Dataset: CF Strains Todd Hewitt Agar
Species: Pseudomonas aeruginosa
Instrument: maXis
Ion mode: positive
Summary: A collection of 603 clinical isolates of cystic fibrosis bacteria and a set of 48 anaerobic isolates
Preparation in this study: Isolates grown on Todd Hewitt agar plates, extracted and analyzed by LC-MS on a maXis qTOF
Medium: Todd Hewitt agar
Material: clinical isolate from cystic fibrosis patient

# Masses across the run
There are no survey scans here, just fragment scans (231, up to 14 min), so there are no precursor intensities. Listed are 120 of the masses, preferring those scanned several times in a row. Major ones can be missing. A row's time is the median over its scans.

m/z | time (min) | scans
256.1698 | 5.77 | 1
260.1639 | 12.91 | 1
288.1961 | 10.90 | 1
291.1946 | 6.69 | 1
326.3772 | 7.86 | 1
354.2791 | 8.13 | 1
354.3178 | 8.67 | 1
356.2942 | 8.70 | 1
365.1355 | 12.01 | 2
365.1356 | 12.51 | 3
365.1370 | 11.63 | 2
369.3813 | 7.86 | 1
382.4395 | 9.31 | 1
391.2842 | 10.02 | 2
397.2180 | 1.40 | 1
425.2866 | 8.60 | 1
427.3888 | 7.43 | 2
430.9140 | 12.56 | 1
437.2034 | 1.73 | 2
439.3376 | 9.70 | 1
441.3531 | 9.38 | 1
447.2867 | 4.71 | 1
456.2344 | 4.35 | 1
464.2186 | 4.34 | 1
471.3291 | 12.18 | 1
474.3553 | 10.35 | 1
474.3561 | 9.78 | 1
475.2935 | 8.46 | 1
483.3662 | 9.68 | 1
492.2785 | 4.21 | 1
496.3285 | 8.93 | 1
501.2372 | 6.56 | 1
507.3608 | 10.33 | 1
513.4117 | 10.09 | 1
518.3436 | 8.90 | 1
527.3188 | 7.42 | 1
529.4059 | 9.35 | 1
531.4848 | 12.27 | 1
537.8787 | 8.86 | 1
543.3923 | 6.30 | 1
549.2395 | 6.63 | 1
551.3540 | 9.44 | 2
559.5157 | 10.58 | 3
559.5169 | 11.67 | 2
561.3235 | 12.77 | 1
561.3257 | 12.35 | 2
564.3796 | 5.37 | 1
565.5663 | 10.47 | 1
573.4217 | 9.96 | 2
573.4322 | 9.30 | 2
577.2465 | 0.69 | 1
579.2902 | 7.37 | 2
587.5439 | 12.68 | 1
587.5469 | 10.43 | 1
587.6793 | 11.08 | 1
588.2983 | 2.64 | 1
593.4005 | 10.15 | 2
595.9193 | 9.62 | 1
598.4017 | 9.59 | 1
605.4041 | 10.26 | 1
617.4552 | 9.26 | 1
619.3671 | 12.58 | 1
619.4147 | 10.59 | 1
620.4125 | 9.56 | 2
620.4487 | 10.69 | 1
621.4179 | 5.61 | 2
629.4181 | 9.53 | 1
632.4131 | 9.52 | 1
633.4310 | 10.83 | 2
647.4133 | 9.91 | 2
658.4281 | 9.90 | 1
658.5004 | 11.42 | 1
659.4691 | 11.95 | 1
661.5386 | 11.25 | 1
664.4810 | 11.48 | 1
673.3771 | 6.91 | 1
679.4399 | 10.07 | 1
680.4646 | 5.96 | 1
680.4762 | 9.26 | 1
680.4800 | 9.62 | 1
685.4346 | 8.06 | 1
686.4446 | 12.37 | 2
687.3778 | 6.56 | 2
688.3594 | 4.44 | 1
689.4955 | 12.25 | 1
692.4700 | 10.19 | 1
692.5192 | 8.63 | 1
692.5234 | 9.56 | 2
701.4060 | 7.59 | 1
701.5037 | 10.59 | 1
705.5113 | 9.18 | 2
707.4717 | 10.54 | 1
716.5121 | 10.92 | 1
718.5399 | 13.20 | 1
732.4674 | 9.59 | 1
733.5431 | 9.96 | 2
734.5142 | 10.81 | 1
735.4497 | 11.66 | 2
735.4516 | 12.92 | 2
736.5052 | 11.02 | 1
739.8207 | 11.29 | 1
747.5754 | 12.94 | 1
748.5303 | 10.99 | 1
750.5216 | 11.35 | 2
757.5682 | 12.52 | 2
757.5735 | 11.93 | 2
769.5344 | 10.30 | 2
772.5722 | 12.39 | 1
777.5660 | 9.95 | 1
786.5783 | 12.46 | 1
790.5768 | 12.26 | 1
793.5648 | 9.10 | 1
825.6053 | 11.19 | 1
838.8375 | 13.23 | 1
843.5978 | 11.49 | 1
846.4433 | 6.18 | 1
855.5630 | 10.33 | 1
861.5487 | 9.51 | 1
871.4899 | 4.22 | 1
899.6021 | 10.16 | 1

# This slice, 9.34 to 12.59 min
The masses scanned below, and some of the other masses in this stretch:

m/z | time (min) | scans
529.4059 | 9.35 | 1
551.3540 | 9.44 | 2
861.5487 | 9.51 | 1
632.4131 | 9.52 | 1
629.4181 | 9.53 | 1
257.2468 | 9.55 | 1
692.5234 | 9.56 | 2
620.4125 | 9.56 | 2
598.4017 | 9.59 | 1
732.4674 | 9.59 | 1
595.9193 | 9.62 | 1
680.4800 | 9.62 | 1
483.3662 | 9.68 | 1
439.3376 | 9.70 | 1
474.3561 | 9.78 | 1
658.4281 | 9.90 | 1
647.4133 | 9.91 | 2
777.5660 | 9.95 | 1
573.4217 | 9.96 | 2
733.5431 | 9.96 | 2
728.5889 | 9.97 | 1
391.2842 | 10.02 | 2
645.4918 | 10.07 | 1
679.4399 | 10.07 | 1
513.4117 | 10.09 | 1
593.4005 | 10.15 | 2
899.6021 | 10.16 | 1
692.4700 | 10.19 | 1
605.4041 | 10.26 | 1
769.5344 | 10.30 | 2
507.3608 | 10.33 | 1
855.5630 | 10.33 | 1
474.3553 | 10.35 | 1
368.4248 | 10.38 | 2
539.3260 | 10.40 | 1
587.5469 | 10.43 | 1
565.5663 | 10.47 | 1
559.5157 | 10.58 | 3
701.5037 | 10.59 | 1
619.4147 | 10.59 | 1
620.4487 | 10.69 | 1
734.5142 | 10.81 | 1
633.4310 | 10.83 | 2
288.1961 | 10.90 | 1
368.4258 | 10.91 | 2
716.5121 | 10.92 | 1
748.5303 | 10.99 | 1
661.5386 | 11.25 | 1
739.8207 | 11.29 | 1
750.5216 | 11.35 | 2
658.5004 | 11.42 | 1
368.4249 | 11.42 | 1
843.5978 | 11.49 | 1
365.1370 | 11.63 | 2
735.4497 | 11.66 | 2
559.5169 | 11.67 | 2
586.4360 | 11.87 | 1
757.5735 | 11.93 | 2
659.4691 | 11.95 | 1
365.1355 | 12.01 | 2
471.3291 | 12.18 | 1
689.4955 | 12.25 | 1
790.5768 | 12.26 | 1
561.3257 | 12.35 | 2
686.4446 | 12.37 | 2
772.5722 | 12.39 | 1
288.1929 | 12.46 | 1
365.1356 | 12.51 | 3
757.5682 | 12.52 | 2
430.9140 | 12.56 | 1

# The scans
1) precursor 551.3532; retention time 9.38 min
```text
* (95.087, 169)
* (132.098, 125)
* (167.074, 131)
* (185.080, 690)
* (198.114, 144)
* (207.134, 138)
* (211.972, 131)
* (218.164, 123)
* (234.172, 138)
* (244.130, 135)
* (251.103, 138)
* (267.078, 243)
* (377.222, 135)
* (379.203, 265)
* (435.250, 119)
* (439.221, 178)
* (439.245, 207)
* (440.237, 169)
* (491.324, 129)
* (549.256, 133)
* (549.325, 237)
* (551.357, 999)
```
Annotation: Best ion formula, uncertain: C29H52NaO8+. This scan alone may not settle the call.

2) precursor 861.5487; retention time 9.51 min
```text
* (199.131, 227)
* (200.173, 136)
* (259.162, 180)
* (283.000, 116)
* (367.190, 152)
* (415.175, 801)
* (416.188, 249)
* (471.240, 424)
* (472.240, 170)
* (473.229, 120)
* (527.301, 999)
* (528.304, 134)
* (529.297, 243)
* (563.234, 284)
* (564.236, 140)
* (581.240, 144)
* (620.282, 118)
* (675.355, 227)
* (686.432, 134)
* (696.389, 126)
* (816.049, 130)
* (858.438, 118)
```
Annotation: Best ion formula, uncertain: C45H82O13P+. Another ion of the same compound would help confirm this.

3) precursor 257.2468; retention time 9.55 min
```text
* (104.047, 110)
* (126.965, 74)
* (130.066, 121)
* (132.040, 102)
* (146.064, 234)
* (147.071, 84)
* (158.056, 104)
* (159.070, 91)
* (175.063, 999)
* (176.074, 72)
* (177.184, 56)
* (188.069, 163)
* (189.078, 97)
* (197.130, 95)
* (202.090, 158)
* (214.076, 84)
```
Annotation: Likely formula C16H32O2 ([M+H]+, ion C16H33O2+). Some main peaks are unassigned, so the spectrum may be mixed.

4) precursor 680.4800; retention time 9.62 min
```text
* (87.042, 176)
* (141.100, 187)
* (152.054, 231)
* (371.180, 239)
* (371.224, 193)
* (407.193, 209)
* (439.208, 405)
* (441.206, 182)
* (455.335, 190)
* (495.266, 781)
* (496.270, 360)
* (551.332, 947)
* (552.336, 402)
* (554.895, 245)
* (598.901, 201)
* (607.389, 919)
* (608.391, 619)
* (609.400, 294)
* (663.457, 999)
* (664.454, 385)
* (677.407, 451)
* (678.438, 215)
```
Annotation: Best ion formula, uncertain: C42H67NO4P+. This scan alone may not settle the call.

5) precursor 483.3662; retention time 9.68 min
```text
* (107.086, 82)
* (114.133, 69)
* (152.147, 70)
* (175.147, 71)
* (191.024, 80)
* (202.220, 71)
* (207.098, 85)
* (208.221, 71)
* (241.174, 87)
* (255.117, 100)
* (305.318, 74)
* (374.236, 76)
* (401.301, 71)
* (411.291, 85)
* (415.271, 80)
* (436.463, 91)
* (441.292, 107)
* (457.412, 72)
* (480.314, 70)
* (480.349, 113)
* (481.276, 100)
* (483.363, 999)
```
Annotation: Best ion formula, uncertain: C26H52NaO6+. Another ion of the same compound would help confirm this.

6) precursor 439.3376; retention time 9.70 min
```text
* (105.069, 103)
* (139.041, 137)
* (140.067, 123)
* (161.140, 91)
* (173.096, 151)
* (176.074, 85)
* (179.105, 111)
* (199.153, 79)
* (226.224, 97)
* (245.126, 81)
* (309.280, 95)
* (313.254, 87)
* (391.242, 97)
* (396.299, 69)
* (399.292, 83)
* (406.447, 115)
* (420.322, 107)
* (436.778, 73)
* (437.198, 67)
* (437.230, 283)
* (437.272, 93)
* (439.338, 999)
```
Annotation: Best ion formula, uncertain: C24H48NaO5+. Another ion of the same compound would help confirm this.

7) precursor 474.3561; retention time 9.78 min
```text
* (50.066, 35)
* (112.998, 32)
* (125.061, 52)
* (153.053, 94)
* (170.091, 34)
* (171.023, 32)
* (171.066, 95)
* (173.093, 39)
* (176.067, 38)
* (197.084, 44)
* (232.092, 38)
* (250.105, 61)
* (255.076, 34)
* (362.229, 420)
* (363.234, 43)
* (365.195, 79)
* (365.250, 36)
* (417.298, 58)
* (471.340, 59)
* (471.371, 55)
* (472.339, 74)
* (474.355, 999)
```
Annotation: Best ion formula, uncertain: C29H48NO4+. Confidence 0.53.
Fragment ions:
- 153.053: C8H9O3+
- 250.105: C13H16NO4+
- 362.229: C21H32NO4+
- 417.298: C26H41O4+ (loss of C3H7N)
- 474.355: precursor

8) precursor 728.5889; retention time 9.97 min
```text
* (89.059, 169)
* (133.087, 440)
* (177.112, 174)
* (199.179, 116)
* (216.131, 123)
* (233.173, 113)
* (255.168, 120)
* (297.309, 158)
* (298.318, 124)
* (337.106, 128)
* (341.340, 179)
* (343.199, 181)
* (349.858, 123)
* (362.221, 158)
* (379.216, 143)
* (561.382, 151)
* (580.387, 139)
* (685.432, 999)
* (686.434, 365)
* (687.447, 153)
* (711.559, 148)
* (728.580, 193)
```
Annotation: Mass differences fit NH3 to 711.559. By mass alone: 89.059 C4H9O2+. Possible markers: 89.059 (polyethylene glycol unit). No confident formula. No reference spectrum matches.

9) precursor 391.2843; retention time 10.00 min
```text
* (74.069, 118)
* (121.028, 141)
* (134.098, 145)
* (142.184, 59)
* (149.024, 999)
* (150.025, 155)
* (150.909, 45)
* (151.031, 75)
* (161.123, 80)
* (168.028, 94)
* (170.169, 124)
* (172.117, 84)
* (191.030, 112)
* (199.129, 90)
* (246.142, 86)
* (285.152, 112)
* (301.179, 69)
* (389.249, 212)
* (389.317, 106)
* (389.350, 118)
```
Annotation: Likely formula C24H38O4 ([M+H]+, ion C24H39O4+).

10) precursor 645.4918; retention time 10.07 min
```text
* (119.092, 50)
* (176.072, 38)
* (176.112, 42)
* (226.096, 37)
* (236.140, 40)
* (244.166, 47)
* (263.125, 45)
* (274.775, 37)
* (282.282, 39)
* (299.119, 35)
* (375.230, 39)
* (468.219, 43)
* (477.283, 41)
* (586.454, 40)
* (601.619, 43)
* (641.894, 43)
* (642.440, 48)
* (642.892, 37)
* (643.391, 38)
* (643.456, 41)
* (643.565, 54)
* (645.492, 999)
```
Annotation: Best ion formula, uncertain: C34H70NaO9+. Another ion of the same compound would help confirm this.

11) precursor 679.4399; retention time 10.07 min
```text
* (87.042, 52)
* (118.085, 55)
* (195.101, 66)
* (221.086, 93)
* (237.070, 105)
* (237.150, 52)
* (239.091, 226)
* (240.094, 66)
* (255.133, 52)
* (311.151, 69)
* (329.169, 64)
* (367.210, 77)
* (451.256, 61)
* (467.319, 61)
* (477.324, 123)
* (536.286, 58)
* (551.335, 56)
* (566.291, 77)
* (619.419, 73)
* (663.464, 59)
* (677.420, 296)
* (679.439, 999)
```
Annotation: Mass differences fit C2H4O2 to 619.419. By mass alone: 118.085 C5H12NO2+. No confident formula. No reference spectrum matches.

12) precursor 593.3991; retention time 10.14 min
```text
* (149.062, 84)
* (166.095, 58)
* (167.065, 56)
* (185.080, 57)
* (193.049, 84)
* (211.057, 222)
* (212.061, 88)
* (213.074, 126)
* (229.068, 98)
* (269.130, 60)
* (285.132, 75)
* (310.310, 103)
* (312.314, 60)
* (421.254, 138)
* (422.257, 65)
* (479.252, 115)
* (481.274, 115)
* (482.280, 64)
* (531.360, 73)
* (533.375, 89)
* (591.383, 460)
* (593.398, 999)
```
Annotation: Best ion formula, uncertain: C32H58NaO8+. This scan alone may not settle the call. Confidence 0.72.
Fragment ions:
- 185.080: C9H13O4+
- 193.049: C10H9O4+
- 211.057: C8H12NaO5+
- 421.254: C22H38NaO6+
- 481.274: C24H42NaO8+
- 531.360: C30H52NaO6+ (loss of C2H6O2)
- 533.375: C30H54NaO6+ (loss of C2H4O2)
- 593.398: precursor

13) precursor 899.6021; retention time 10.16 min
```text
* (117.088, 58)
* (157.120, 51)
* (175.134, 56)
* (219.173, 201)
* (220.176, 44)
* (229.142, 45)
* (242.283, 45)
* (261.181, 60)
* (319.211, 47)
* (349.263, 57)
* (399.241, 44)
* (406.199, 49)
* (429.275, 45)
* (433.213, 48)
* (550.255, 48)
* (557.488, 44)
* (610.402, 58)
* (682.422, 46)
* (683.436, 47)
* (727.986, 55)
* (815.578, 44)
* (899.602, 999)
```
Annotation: Best ion formula, uncertain: C56H83O9+. Another ion of the same compound would help confirm this. Confidence 0.64.
Fragment ions:
- 219.173: C15H23O+
- 229.142: C12H21O4+
- 319.211: C16H31O6+
- 429.275: C30H37O2+
- 433.213: C31H29O2+
- 557.488: C37H65O3+
- 815.578: C52H79O7+ (loss of C4H4O2)
- 899.602: precursor

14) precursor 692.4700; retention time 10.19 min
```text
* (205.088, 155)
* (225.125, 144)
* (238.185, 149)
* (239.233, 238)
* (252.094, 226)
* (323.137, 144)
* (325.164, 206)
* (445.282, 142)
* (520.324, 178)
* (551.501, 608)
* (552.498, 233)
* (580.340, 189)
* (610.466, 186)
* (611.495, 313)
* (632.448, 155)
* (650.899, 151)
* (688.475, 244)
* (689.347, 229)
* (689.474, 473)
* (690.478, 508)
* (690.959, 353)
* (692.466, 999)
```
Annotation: Mass differences fit C2H4O2 to 632.448. No confident formula. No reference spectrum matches.

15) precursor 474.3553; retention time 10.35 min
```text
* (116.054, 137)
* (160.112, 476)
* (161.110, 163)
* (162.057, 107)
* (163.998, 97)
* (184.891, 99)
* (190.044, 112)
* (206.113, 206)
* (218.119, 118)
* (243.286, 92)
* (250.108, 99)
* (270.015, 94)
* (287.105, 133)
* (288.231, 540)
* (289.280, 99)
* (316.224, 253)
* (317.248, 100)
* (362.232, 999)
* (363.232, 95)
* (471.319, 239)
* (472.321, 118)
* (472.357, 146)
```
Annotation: Best ion formula, uncertain: C29H48NO4+. This scan alone may not settle the call. Confidence 0.81.
Fragment ions:
- 160.112: C11H14N+
- 250.108: C13H16NO4+
- 288.231: C19H30NO+
- 316.224: C20H30NO2+
- 317.248: C21H33O2+
- 362.232: C21H32NO4+

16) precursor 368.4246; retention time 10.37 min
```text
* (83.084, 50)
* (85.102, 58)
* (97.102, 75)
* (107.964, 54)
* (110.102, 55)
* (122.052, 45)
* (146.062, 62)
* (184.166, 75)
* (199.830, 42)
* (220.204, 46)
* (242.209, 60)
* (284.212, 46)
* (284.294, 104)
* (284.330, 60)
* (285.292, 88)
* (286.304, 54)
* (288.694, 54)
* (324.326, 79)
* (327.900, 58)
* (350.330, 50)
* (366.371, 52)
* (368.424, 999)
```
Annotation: Ion formula C25H54N+; adduct and structure open. This scan alone may not settle the call.

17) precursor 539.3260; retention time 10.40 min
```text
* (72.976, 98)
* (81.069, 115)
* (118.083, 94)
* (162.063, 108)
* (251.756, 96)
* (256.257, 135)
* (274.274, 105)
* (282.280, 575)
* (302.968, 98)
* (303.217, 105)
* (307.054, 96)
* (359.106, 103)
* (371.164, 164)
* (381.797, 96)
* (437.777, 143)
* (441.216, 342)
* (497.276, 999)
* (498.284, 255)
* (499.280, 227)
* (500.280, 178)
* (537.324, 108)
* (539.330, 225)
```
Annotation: Ion formula C31H49NaO4P+; adduct and structure open. Another ion of the same compound would help confirm this.

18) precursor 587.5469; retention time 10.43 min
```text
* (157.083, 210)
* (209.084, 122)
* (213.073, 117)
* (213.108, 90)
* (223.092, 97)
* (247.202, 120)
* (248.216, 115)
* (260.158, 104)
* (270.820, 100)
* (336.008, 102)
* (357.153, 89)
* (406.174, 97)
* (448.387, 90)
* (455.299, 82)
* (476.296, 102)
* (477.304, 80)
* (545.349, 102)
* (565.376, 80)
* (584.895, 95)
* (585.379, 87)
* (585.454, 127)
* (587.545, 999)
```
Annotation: Best ion formula, uncertain: C36H72N2NaO2+. Another ion of the same compound would help confirm this.

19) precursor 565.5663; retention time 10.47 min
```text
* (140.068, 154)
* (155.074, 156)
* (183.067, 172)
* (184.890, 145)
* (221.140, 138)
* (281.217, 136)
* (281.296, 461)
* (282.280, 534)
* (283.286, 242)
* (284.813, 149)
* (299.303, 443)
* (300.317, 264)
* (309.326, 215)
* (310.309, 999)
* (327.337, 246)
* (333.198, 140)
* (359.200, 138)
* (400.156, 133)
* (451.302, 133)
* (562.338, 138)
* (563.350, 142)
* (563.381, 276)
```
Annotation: Likely formula C36H72N2O2 ([M+H]+, ion C36H73N2O2+).

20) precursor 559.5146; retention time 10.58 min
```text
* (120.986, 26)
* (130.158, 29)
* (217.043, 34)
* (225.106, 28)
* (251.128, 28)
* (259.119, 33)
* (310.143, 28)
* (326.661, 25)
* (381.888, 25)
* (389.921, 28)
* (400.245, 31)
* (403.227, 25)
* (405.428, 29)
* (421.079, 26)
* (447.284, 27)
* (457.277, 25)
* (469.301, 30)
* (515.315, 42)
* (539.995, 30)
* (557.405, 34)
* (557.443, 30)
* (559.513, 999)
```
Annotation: Best ion formula, uncertain: C34H68N2NaO2+. Another ion of the same compound would help confirm this.

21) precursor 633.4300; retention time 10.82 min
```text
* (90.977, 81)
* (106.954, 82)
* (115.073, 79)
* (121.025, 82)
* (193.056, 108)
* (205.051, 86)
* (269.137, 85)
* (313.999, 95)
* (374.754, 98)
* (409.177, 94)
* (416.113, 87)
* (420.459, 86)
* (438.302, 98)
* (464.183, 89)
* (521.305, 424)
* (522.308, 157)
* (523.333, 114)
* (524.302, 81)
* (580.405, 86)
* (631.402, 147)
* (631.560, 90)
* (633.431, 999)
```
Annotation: No confident formula. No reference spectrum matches.

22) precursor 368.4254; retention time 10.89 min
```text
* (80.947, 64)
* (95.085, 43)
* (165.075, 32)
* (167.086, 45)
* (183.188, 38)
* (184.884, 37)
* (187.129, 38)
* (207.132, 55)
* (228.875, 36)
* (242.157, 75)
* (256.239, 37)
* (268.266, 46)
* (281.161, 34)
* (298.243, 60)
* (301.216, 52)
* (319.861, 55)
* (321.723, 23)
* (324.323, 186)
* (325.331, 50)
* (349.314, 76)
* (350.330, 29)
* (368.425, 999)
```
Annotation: Best ion formula, uncertain: C25H54N+. This scan alone may not settle the call.

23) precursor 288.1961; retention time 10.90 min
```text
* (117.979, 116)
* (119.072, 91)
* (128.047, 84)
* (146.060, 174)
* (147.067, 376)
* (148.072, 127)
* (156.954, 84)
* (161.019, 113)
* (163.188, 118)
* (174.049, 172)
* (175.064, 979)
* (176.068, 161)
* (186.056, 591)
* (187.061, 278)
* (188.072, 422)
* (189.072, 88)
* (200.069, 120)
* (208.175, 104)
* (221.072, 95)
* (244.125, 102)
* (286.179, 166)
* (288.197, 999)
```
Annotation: Ion formula C18H26NO2+; adduct and structure open.

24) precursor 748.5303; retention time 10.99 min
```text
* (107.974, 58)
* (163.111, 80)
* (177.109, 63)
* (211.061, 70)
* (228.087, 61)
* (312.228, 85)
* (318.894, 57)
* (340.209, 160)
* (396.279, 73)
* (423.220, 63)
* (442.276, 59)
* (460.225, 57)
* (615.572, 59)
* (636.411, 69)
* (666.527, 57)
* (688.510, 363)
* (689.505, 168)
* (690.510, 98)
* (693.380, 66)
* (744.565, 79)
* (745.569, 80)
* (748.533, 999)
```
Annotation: Best ion formula, uncertain: C41H75NNaO9+. Another ion of the same compound would help confirm this. Confidence 0.67.
Fragment ions:
- 163.111: C11H15O+
- 211.061: C10H11O5+
- 228.087: C10H14NO5+
- 312.228: C19H31NNaO+
- 636.411: C33H59NNaO9+
- 688.510: C39H71NNaO7+ (loss of C2H4O2)
- 748.533: precursor

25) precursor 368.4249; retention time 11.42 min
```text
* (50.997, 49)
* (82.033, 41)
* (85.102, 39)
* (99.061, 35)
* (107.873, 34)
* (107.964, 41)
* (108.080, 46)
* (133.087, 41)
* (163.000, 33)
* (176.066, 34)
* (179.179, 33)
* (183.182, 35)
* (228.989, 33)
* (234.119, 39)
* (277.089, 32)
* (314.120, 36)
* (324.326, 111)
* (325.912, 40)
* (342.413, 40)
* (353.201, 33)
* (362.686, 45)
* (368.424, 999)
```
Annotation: Best ion formula, uncertain: C25H54N+. This scan alone may not settle the call.

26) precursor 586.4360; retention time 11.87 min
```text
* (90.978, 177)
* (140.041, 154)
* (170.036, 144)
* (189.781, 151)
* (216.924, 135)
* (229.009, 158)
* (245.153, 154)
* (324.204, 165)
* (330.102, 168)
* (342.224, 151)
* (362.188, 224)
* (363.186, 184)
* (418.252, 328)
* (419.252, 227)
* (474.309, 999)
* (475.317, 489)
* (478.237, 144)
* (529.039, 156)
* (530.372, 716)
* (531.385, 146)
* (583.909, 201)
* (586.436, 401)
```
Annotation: Best ion formula, uncertain: C38H56N3O2+.

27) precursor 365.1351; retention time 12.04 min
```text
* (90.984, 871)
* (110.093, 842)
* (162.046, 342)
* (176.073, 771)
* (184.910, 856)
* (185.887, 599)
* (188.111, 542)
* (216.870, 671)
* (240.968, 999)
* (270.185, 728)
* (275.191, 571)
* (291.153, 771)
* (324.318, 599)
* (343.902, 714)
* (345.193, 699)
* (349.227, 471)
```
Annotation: Best ion formula, uncertain: C20H22NaO5+. This scan alone may not settle the call. Some main peaks are unassigned, so the spectrum may be mixed.

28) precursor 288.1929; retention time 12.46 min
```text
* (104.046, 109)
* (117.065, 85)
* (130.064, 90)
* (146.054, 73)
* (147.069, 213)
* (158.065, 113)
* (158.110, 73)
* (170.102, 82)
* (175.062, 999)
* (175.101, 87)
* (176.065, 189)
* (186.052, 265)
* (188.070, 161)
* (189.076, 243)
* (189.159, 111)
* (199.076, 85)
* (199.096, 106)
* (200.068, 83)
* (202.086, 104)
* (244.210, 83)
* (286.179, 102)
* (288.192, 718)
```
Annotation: By mass alone: 130.064 C9H8N+, 117.065 C4H9N2O2+. No confident formula. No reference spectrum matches.

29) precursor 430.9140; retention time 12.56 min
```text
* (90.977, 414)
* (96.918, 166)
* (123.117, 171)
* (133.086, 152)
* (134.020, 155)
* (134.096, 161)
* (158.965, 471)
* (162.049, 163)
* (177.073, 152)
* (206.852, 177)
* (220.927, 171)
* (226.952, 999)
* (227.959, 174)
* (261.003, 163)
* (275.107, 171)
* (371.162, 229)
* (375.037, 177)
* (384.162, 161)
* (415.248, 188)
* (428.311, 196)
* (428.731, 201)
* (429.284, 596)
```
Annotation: By mass alone: 134.096 C9H12N+, 123.117 C9H15+. No confident formula. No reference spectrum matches.

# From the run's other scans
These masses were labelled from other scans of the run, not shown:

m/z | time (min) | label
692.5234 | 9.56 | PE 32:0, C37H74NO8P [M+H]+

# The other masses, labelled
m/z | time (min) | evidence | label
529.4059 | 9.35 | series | likely an ethoxylated polymer, one of a series with steps of C2H4O
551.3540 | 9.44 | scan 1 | tentatively C29H52NaO8+
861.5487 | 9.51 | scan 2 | tentatively C45H82O13P+
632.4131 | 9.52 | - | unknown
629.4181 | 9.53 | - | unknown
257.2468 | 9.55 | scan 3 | probably C16H32O2 [M+H]+ (the spectrum may be mixed)
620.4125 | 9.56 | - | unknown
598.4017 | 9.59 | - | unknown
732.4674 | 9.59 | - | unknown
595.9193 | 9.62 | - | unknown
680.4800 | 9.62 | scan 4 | tentatively C42H67NO4P+
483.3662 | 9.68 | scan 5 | tentatively C26H52NaO6+
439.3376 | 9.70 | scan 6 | tentatively C24H48NaO5+
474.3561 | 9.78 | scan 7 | tentatively C29H48NO4+
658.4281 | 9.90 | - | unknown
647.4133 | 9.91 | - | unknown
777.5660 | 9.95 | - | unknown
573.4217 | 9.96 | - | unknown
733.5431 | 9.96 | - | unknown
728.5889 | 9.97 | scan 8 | unknown
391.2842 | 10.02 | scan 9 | probably C24H38O4 [M+H]+
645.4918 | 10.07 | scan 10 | tentatively C34H70NaO9+
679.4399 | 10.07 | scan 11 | unknown
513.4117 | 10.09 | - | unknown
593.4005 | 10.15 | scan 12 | tentatively C32H58NaO8+
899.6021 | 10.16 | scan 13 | tentatively C56H83O9+
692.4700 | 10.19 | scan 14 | unknown
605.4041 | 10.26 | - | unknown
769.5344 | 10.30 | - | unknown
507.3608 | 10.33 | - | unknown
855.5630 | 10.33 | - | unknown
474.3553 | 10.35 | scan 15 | tentatively C29H48NO4+
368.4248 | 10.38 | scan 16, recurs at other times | probably C25H54N+ (perhaps background, or a peak's tail)
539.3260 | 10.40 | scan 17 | probably C31H49NaO4P+
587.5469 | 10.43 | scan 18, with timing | probably [M+Na]+ of the molecule that gives 565.5663 (C36H72N2O2)
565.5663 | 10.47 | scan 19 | probably C36H72N2O2 [M+H]+
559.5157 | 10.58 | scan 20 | tentatively C34H68N2NaO2+
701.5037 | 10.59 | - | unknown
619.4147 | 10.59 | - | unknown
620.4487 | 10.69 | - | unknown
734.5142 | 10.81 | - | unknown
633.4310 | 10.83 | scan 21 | unknown
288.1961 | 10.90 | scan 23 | probably C18H26NO2+
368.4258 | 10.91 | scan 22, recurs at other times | tentatively C25H54N+ (perhaps background, or a peak's tail)
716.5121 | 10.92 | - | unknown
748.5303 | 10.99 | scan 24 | tentatively C41H75NNaO9+
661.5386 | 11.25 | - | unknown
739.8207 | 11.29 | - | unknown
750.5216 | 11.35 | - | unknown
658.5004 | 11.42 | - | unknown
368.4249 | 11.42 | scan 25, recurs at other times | tentatively C25H54N+ (perhaps background, or a peak's tail)
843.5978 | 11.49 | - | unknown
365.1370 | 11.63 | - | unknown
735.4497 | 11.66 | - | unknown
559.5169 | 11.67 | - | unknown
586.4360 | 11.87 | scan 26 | tentatively C38H56N3O2+
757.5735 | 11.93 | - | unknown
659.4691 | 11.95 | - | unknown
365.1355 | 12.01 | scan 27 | tentatively C20H22NaO5+ (the spectrum may be mixed)
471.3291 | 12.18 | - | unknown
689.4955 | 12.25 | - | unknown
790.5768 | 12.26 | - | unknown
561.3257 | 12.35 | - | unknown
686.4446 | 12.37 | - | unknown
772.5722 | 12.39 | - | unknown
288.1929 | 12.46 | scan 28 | unknown
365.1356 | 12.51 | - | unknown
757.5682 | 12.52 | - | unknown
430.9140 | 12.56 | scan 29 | unknown

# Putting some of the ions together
- At 10.47 min, 2 masses probably come from one molecule, C36H72N2O2: 565.5663 [M+H]+ and 587.5469 [M+Na]+.